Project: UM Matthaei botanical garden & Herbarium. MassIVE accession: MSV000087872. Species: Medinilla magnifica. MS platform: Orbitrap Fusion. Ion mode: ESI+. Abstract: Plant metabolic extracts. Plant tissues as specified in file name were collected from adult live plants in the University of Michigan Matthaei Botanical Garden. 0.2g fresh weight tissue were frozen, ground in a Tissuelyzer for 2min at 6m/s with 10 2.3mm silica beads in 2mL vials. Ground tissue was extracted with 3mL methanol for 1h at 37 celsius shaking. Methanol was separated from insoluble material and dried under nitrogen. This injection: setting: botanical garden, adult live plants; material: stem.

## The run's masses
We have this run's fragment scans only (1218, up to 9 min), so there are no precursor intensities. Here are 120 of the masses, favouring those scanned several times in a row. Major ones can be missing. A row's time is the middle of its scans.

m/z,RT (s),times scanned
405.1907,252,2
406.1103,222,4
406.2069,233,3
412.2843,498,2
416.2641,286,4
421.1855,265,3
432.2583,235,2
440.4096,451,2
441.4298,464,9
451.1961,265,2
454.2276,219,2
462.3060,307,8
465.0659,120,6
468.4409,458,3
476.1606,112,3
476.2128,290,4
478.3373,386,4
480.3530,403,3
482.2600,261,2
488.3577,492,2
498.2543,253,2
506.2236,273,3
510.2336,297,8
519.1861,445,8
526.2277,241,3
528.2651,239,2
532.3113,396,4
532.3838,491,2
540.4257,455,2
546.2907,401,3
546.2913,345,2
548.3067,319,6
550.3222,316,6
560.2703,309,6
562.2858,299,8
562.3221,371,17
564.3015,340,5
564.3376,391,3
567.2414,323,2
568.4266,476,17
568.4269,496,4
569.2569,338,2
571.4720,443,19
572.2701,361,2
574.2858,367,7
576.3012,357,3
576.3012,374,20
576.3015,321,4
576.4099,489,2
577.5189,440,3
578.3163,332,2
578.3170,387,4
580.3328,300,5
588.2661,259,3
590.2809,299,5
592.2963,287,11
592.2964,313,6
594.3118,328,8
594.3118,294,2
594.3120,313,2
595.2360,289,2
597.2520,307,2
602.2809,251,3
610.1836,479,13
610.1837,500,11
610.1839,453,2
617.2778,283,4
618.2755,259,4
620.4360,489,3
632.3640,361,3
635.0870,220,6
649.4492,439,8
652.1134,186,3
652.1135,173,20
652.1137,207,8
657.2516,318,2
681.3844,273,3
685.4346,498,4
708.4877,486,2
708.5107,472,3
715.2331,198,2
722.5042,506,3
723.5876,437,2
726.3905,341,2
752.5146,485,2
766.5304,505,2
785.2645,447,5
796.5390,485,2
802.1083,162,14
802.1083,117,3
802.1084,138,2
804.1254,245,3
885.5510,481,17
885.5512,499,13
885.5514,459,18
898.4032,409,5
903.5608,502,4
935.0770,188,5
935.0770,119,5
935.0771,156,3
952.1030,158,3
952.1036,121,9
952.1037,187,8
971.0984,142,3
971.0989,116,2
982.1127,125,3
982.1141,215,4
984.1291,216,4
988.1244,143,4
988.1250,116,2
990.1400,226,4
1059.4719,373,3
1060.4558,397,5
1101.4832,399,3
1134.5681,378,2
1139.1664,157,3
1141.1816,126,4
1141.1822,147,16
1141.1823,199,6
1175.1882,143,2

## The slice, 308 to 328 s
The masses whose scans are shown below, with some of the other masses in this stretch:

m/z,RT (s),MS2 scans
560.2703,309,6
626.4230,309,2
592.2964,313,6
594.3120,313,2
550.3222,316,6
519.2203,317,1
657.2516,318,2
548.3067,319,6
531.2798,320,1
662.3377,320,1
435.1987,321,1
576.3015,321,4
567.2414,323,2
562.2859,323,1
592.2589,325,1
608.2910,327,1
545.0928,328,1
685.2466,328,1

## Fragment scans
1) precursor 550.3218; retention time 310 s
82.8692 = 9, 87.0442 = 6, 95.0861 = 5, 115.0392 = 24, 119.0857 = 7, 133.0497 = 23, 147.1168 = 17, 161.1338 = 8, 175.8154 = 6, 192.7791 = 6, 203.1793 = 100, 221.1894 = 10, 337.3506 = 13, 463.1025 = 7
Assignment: Ion C26H48NO11+, likely [M+NH4]+ of C26H44O11; structure open.
Fragment ions: 87.0442: C4H7O2+; 95.0861: C7H11+; 115.0392: C5H7O3+; 119.0857: C9H11+; 133.0497: C5H9O4+; 147.1168: C11H15+; 203.1793: C15H23+; 221.1894: C15H25O+

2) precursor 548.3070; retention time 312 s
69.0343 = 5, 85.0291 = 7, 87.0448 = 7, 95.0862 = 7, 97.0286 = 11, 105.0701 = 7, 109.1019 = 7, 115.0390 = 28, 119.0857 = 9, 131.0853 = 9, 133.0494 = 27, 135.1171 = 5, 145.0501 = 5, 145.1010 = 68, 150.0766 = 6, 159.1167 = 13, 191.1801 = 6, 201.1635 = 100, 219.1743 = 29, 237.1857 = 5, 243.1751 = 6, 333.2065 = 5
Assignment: Ion C26H46NO11+, likely [M+NH4]+ of C26H42O11; structure open.
Fragment ions: 69.0343: C4H5O+; 85.0291: C4H5O2+; 87.0448: C4H7O2+; 95.0862: C7H11+; 97.0286: C5H5O2+; 105.0701: C8H9+; 109.1019: C8H13+; 115.0390: C5H7O3+; 119.0857: C9H11+; 131.0853: C10H11+; 133.0494: C5H9O4+; 135.1171: C10H15+; 145.0501: C6H9O4+; 145.1010: C11H13+; 150.0766: C5H12NO4+; 159.1167: C12H15+; 191.1801: C14H23+; 201.1635: C15H21+; 219.1743: C15H23O+; 237.1857: C15H25O2+; 243.1751: C17H23O+

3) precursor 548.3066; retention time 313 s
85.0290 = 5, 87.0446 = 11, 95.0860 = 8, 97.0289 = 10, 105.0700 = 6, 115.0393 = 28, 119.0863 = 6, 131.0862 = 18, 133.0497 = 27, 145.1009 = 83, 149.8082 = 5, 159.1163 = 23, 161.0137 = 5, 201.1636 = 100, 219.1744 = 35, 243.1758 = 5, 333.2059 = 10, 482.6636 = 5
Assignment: Ion C26H46NO11+, likely [M+NH4]+ of C26H42O11; structure open.
Fragment ions: 85.0290: C4H5O2+; 87.0446: C4H7O2+; 95.0860: C7H11+; 97.0289: C5H5O2+; 105.0700: C8H9+; 115.0393: C5H7O3+; 119.0863: C9H11+; 131.0862: C10H11+; 133.0497: C5H9O4+; 145.1009: C11H13+; 159.1163: C12H15+; 201.1636: C15H21+; 219.1744: C15H23O+; 243.1758: C17H23O+

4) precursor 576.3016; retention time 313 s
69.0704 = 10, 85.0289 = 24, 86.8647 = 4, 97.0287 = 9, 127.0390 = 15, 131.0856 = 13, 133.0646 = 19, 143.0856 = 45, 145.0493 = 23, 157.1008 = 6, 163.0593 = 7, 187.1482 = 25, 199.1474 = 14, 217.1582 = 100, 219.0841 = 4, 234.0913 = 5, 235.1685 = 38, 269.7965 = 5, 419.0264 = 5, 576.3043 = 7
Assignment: Ion C27H46NO12+, likely [M+NH4]+ of C27H42O12; structure open.
Fragment ions: 69.0704: C5H9+; 85.0289: C4H5O2+; 97.0287: C5H5O2+; 127.0390: C6H7O3+; 131.0856: C10H11+; 133.0646: C9H9O+; 143.0856: C11H11+; 145.0493: C6H9O4+; 157.1008: C12H13+; 163.0593: C6H11O5+; 187.1482: C14H19+; 199.1474: C15H19+; 217.1582: C15H21O+; 234.0913: C16H12NO+; 235.1685: C15H23O2+; 576.3043: C27H46NO12+ (precursor)

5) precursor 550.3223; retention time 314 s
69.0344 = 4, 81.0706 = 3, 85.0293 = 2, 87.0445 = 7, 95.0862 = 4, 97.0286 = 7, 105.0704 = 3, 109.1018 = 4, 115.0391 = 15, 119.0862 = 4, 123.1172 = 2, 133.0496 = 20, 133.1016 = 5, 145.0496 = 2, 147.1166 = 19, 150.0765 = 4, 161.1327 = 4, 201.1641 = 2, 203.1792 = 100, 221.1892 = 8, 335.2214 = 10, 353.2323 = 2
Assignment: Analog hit: a known compound | CC(O)C=CC1C(C)CC(OC2OC(COC3OCC(O)(CO)C3O)C(O)C(O)C2O)CC1(C)C | [M+NH4]+ | delta +26.0157 | +C2H2. 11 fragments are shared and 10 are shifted. That gives C26H44O11 ([M+NH4]+). Most simply C2H2 more (two carbons and a double bond), position undetermined. The link is tentative.
Fragment ions: 69.0344: C4H5O+; 81.0706: C6H9+; 85.0293: C4H5O2+; 87.0445: C4H7O2+; 95.0862: C7H11+; 97.0286: C5H5O2+; 109.1018: C8H13+; 115.0391: C5H7O3+; 119.0862: C9H11+; 133.0496: C5H9O4+; 133.1016: C10H13+; 145.0496: C6H9O4+; 147.1166: C11H15+; 150.0765: C5H12NO4+; 161.1327: C12H17+; 203.1792: C15H23+; 221.1892: C15H25O+; 353.2323: C20H33O5+

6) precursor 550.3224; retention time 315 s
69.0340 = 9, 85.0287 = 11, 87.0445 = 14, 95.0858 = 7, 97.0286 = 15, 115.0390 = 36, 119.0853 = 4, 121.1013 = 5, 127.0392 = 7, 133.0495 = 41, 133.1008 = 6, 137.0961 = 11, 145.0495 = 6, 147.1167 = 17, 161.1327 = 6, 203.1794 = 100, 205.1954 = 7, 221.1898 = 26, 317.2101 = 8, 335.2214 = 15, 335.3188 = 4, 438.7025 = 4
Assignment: Ion C26H48NO11+, likely [M+NH4]+ of C26H44O11; structure open.
Fragment ions: 69.0340: C4H5O+; 85.0287: C4H5O2+; 87.0445: C4H7O2+; 95.0858: C7H11+; 97.0286: C5H5O2+; 115.0390: C5H7O3+; 119.0853: C9H11+; 121.1013: C9H13+; 127.0392: C6H7O3+; 133.0495: C5H9O4+; 133.1008: C10H13+; 137.0961: C9H13O+; 145.0495: C6H9O4+; 147.1167: C11H15+; 161.1327: C12H17+; 203.1794: C15H23+; 205.1954: C15H25+; 221.1898: C15H25O+

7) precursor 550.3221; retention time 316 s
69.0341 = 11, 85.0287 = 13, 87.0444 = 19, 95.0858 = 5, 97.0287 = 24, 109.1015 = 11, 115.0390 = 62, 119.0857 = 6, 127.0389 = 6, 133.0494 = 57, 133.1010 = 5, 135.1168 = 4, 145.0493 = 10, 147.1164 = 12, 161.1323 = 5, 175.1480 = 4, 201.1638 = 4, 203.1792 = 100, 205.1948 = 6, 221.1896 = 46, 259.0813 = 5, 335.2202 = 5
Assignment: Ion C26H48NO11+, likely [M+NH4]+ of C26H44O11; structure open.
Fragment ions: 69.0341: C4H5O+; 85.0287: C4H5O2+; 87.0444: C4H7O2+; 95.0858: C7H11+; 97.0287: C5H5O2+; 109.1015: C8H13+; 115.0390: C5H7O3+; 119.0857: C9H11+; 127.0389: C6H7O3+; 133.0494: C5H9O4+; 133.1010: C10H13+; 135.1168: C10H15+; 145.0493: C6H9O4+; 147.1164: C11H15+; 161.1323: C12H17+; 201.1638: C15H21+; 203.1792: C15H23+; 205.1948: C15H25+; 221.1896: C15H25O+; 259.0813: C11H15O7+

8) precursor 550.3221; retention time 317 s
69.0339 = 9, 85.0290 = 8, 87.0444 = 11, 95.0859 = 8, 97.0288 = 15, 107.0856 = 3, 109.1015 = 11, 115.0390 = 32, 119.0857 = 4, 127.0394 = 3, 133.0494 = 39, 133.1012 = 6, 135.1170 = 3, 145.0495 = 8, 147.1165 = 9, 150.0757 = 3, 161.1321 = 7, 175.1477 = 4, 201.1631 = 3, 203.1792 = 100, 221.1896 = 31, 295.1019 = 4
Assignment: Ion C26H48NO11+, likely [M+NH4]+ of C26H44O11; structure open.
Fragment ions: 69.0339: C4H5O+; 85.0290: C4H5O2+; 87.0444: C4H7O2+; 95.0859: C7H11+; 97.0288: C5H5O2+; 109.1015: C8H13+; 115.0390: C5H7O3+; 133.0494: C5H9O4+; 133.1012: C10H13+; 145.0495: C6H9O4+; 147.1165: C11H15+; 161.1321: C12H17+; 175.1477: C13H19+; 203.1792: C15H23+; 221.1896: C15H25O+; 295.1019: C11H19O9+

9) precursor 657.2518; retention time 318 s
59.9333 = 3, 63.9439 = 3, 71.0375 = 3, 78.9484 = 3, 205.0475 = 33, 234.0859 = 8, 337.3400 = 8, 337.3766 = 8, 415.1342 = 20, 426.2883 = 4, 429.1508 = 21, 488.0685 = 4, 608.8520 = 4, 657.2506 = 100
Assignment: Ion formula probably C32H42NaO13+. A better scan would help confirm this.
Fragment ions: 205.0475: C9H10NaO4+; 234.0859: C11H15NaO4+•; 429.1508: C21H26NaO8+; 657.2506: C32H42NaO13+ (precursor)

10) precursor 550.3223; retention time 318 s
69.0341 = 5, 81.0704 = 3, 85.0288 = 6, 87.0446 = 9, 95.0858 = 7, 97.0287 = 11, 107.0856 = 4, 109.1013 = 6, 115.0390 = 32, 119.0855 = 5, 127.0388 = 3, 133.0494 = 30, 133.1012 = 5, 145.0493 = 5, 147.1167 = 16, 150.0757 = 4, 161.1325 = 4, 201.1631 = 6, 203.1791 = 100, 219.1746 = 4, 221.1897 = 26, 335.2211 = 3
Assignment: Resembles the [M+NH4]+ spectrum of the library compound (CC(O)C=CC1C(C)CC(OC2OC(COC3OCC(O)(CO)C3O)C(O)C(O)C2O)CC1(C)C, m/z 524.3065); the precursor differs by +C2H2. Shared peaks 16, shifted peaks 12. Formula C26H44O11, [M+NH4]+. Probably C2H2 more (two carbons and a double bond); the site is not known. The formula is firmer than the structure.
Fragment ions: 69.0341: C4H5O+; 81.0704: C6H9+; 85.0288: C4H5O2+; 87.0446: C4H7O2+; 95.0858: C7H11+; 97.0287: C5H5O2+; 107.0856: C8H11+; 109.1013: C8H13+; 115.0390: C5H7O3+; 119.0855: C9H11+; 127.0388: C6H7O3+; 133.0494: C5H9O4+; 133.1012: C10H13+; 145.0493: C6H9O4+; 147.1167: C11H15+; 150.0757: C5H12NO4+; 161.1325: C12H17+; 203.1791: C15H23+; 221.1897: C15H25O+

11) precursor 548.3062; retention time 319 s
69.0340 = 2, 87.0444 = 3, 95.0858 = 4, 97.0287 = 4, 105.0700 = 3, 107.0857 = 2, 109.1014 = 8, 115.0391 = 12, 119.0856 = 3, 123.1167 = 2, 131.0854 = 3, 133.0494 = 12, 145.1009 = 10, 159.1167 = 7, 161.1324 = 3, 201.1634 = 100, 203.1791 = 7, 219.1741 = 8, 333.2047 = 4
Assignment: Ion C26H46NO11+, likely [M+NH4]+ of C26H42O11; structure open.
Fragment ions: 97.0287: C5H5O2+; 109.1014: C8H13+; 115.0391: C5H7O3+; 133.0494: C5H9O4+; 145.1009: C11H13+; 159.1167: C12H15+; 201.1634: C15H21+; 203.1791: C15H23+; 219.1741: C15H23O+

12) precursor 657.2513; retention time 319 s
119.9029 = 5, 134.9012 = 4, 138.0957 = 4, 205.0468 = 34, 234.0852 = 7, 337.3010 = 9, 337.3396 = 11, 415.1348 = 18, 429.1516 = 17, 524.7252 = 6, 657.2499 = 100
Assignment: Ion formula probably C32H42NaO13+. A better scan would help confirm this.
Fragment ions: 205.0468: C9H10NaO4+; 415.1348: C20H24NaO8+; 429.1516: C21H26NaO8+; 657.2499: C32H42NaO13+ (precursor)

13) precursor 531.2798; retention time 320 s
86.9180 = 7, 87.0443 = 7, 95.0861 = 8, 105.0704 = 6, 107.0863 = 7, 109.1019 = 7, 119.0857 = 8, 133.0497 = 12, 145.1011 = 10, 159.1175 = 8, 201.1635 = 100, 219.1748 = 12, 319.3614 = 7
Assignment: Elutes with scan 2, and the two masses fit one molecule, C26H42O11, as [M+NH4]+ there and [M+H]+ here. So this ion is probably C26H43O11+.
Fragment ions: 87.0443: C4H7O2+; 95.0861: C7H11+; 105.0704: C8H9+; 107.0863: C8H11+; 109.1019: C8H13+; 119.0857: C9H11+; 133.0497: C5H9O4+; 145.1011: C11H13+; 159.1175: C12H15+; 201.1635: C15H21+; 219.1748: C15H23O+

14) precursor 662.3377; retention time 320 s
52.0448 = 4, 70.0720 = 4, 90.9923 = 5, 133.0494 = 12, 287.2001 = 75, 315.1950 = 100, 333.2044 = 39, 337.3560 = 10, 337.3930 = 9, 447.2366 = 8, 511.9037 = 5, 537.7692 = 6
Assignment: Ion C31H52NO14+, likely [M+NH4]+ of C31H48O14; structure open. A better scan would help confirm this.
Fragment ions: 133.0494: C5H9O4+; 287.2001: C19H27O2+; 315.1950: C20H27O3+

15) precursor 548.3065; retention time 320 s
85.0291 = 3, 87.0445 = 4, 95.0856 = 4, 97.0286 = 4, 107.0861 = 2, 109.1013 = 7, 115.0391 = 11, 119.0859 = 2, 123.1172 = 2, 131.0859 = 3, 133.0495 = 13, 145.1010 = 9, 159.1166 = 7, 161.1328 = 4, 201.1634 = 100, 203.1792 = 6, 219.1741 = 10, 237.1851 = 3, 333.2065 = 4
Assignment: Ion C26H46NO11+, likely [M+NH4]+ of C26H42O11; structure open.
Fragment ions: 87.0445: C4H7O2+; 95.0856: C7H11+; 97.0286: C5H5O2+; 109.1013: C8H13+; 115.0391: C5H7O3+; 133.0495: C5H9O4+; 145.1010: C11H13+; 159.1166: C12H15+; 201.1634: C15H21+; 203.1792: C15H23+; 219.1741: C15H23O+

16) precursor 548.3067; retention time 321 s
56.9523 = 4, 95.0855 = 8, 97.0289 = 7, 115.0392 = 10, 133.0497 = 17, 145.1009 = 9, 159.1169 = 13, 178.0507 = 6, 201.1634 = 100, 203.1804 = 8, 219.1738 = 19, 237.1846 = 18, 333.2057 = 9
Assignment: Ion C26H46NO11+, likely [M+NH4]+ of C26H42O11; structure open.
Fragment ions: 95.0855: C7H11+; 97.0289: C5H5O2+; 115.0392: C5H7O3+; 133.0497: C5H9O4+; 145.1009: C11H13+; 159.1169: C12H15+; 178.0507: C9H8NO3+; 201.1634: C15H21+; 203.1804: C15H23+; 219.1738: C15H23O+; 237.1846: C15H25O2+

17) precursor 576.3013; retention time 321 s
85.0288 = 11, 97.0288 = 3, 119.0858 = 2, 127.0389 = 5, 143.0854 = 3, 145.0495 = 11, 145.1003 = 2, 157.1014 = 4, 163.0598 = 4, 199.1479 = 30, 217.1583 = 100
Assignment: Ion C27H46NO12+, likely [M+NH4]+ of C27H42O12; structure open.
Fragment ions: 85.0288: C4H5O2+; 127.0389: C6H7O3+; 145.0495: C6H9O4+; 163.0598: C6H11O5+; 199.1479: C15H19+; 217.1583: C15H21O+

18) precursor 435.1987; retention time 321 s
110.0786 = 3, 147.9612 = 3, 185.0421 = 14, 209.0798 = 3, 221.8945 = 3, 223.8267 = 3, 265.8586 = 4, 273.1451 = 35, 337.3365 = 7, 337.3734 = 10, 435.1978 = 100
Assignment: Ion formula probably C21H32NaO8+.
Fragment ions: 185.0421: C6H10NaO5+; 273.1451: C15H22NaO3+; 435.1978: C21H32NaO8+ (precursor)
Ranked candidates for C21H32O8 [M+Na]+: C=C(C(=O)OC1OC(CO)C(O)C(O)C1O)C1CC(O)C(C)C2CCC(C)=CC12 36%; not listed 64%

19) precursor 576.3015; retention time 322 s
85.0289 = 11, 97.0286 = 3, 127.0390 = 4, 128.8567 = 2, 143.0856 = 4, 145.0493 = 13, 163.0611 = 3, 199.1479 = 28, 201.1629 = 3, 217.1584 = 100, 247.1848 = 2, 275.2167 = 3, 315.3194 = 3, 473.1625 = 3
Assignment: Ion C27H46NO12+, likely [M+NH4]+ of C27H42O12; structure open.
Fragment ions: 85.0289: C4H5O2+; 143.0856: C11H11+; 145.0493: C6H9O4+; 199.1479: C15H19+; 217.1584: C15H21O+

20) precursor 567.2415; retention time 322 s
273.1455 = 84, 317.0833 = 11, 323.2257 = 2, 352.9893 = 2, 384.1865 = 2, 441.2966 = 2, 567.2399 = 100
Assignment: Ion formula probably C26H40NaO12+.
Fragment ions: 273.1455: C15H22NaO3+; 317.0833: C11H18NaO9+; 567.2399: C26H40NaO12+ (precursor)

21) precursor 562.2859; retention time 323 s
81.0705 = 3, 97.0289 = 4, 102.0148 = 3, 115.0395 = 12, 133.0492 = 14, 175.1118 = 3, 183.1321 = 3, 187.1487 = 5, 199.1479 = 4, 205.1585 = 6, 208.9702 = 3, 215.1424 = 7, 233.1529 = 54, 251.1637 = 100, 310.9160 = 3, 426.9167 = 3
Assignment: Ion C26H44NO12+, likely [M+NH4]+ of C26H40O12; structure open.
Fragment ions: 115.0395: C5H7O3+; 133.0492: C5H9O4+; 187.1487: C14H19+; 205.1585: C14H21O+; 215.1424: C15H19O+; 233.1529: C15H21O2+; 251.1637: C15H23O3+

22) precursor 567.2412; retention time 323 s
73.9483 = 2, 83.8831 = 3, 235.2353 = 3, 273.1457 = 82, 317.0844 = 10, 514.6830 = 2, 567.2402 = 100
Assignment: Comes out with scan 21, and together they fit one molecule, C26H40O12, as [M+NH4]+ there and [M+Na]+ here. So this ion is probably C26H40NaO12+.
Fragment ions: 273.1457: C15H22NaO3+; 317.0844: C11H18NaO9+; 567.2402: C26H40NaO12+ (precursor)

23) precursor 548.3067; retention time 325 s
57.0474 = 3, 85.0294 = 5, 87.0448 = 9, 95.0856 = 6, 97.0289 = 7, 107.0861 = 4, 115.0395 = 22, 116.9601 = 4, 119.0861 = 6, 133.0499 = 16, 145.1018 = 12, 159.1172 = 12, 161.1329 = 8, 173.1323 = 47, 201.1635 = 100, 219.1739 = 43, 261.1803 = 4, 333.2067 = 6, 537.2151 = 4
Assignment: Ion C26H46NO11+, likely [M+NH4]+ of C26H42O11; structure open.
Fragment ions: 85.0294: C4H5O2+; 87.0448: C4H7O2+; 95.0856: C7H11+; 97.0289: C5H5O2+; 107.0861: C8H11+; 115.0395: C5H7O3+; 119.0861: C9H11+; 133.0499: C5H9O4+; 145.1018: C11H13+; 159.1172: C12H15+; 161.1329: C12H17+; 173.1323: C13H17+; 201.1635: C15H21+; 219.1739: C15H23O+

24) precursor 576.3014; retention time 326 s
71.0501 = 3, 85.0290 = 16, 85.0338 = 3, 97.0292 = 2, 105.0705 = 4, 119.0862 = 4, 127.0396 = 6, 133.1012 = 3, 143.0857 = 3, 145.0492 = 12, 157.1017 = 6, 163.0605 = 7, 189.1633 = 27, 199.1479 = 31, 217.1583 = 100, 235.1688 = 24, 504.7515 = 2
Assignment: Ion C27H46NO12+, likely [M+NH4]+ of C27H42O12; structure open.
Fragment ions: 85.0290: C4H5O2+; 127.0396: C6H7O3+; 145.0492: C6H9O4+; 157.1017: C12H13+; 163.0605: C6H11O5+; 189.1633: C14H21+; 199.1479: C15H19+; 217.1583: C15H21O+; 235.1688: C15H23O2+

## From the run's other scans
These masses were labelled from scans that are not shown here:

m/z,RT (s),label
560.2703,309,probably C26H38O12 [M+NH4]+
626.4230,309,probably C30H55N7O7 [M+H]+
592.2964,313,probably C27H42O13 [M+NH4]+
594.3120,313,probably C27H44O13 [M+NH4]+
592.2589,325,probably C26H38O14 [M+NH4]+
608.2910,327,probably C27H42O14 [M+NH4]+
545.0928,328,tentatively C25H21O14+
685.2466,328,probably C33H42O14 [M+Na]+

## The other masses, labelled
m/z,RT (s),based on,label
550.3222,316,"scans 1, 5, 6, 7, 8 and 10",probably C26H44O11 [M+NH4]+
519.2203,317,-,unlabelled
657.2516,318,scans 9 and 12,tentatively C32H42NaO13+
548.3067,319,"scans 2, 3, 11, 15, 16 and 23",probably C26H42O11 [M+NH4]+
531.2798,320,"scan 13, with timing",probably [M+H]+ of the molecule that gives 548.3067 (C26H42O11)
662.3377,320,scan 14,probably C31H48O14 [M+NH4]+
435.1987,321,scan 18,tentatively C21H32NaO8+
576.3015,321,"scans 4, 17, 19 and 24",probably C27H42O12 [M+NH4]+
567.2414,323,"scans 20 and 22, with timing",probably [M+Na]+ of the molecule that gives 562.2859 (C26H40O12)
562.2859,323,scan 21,probably C26H40O12 [M+NH4]+

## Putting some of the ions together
- At 319 s, 2 masses probably come from one molecule, C26H42O11: 548.3067 [M+NH4]+ and 531.2798 [M+H]+.
- At 323 s, 2 masses probably come from one molecule, C26H40O12: 562.2859 [M+NH4]+ and 567.2414 [M+Na]+.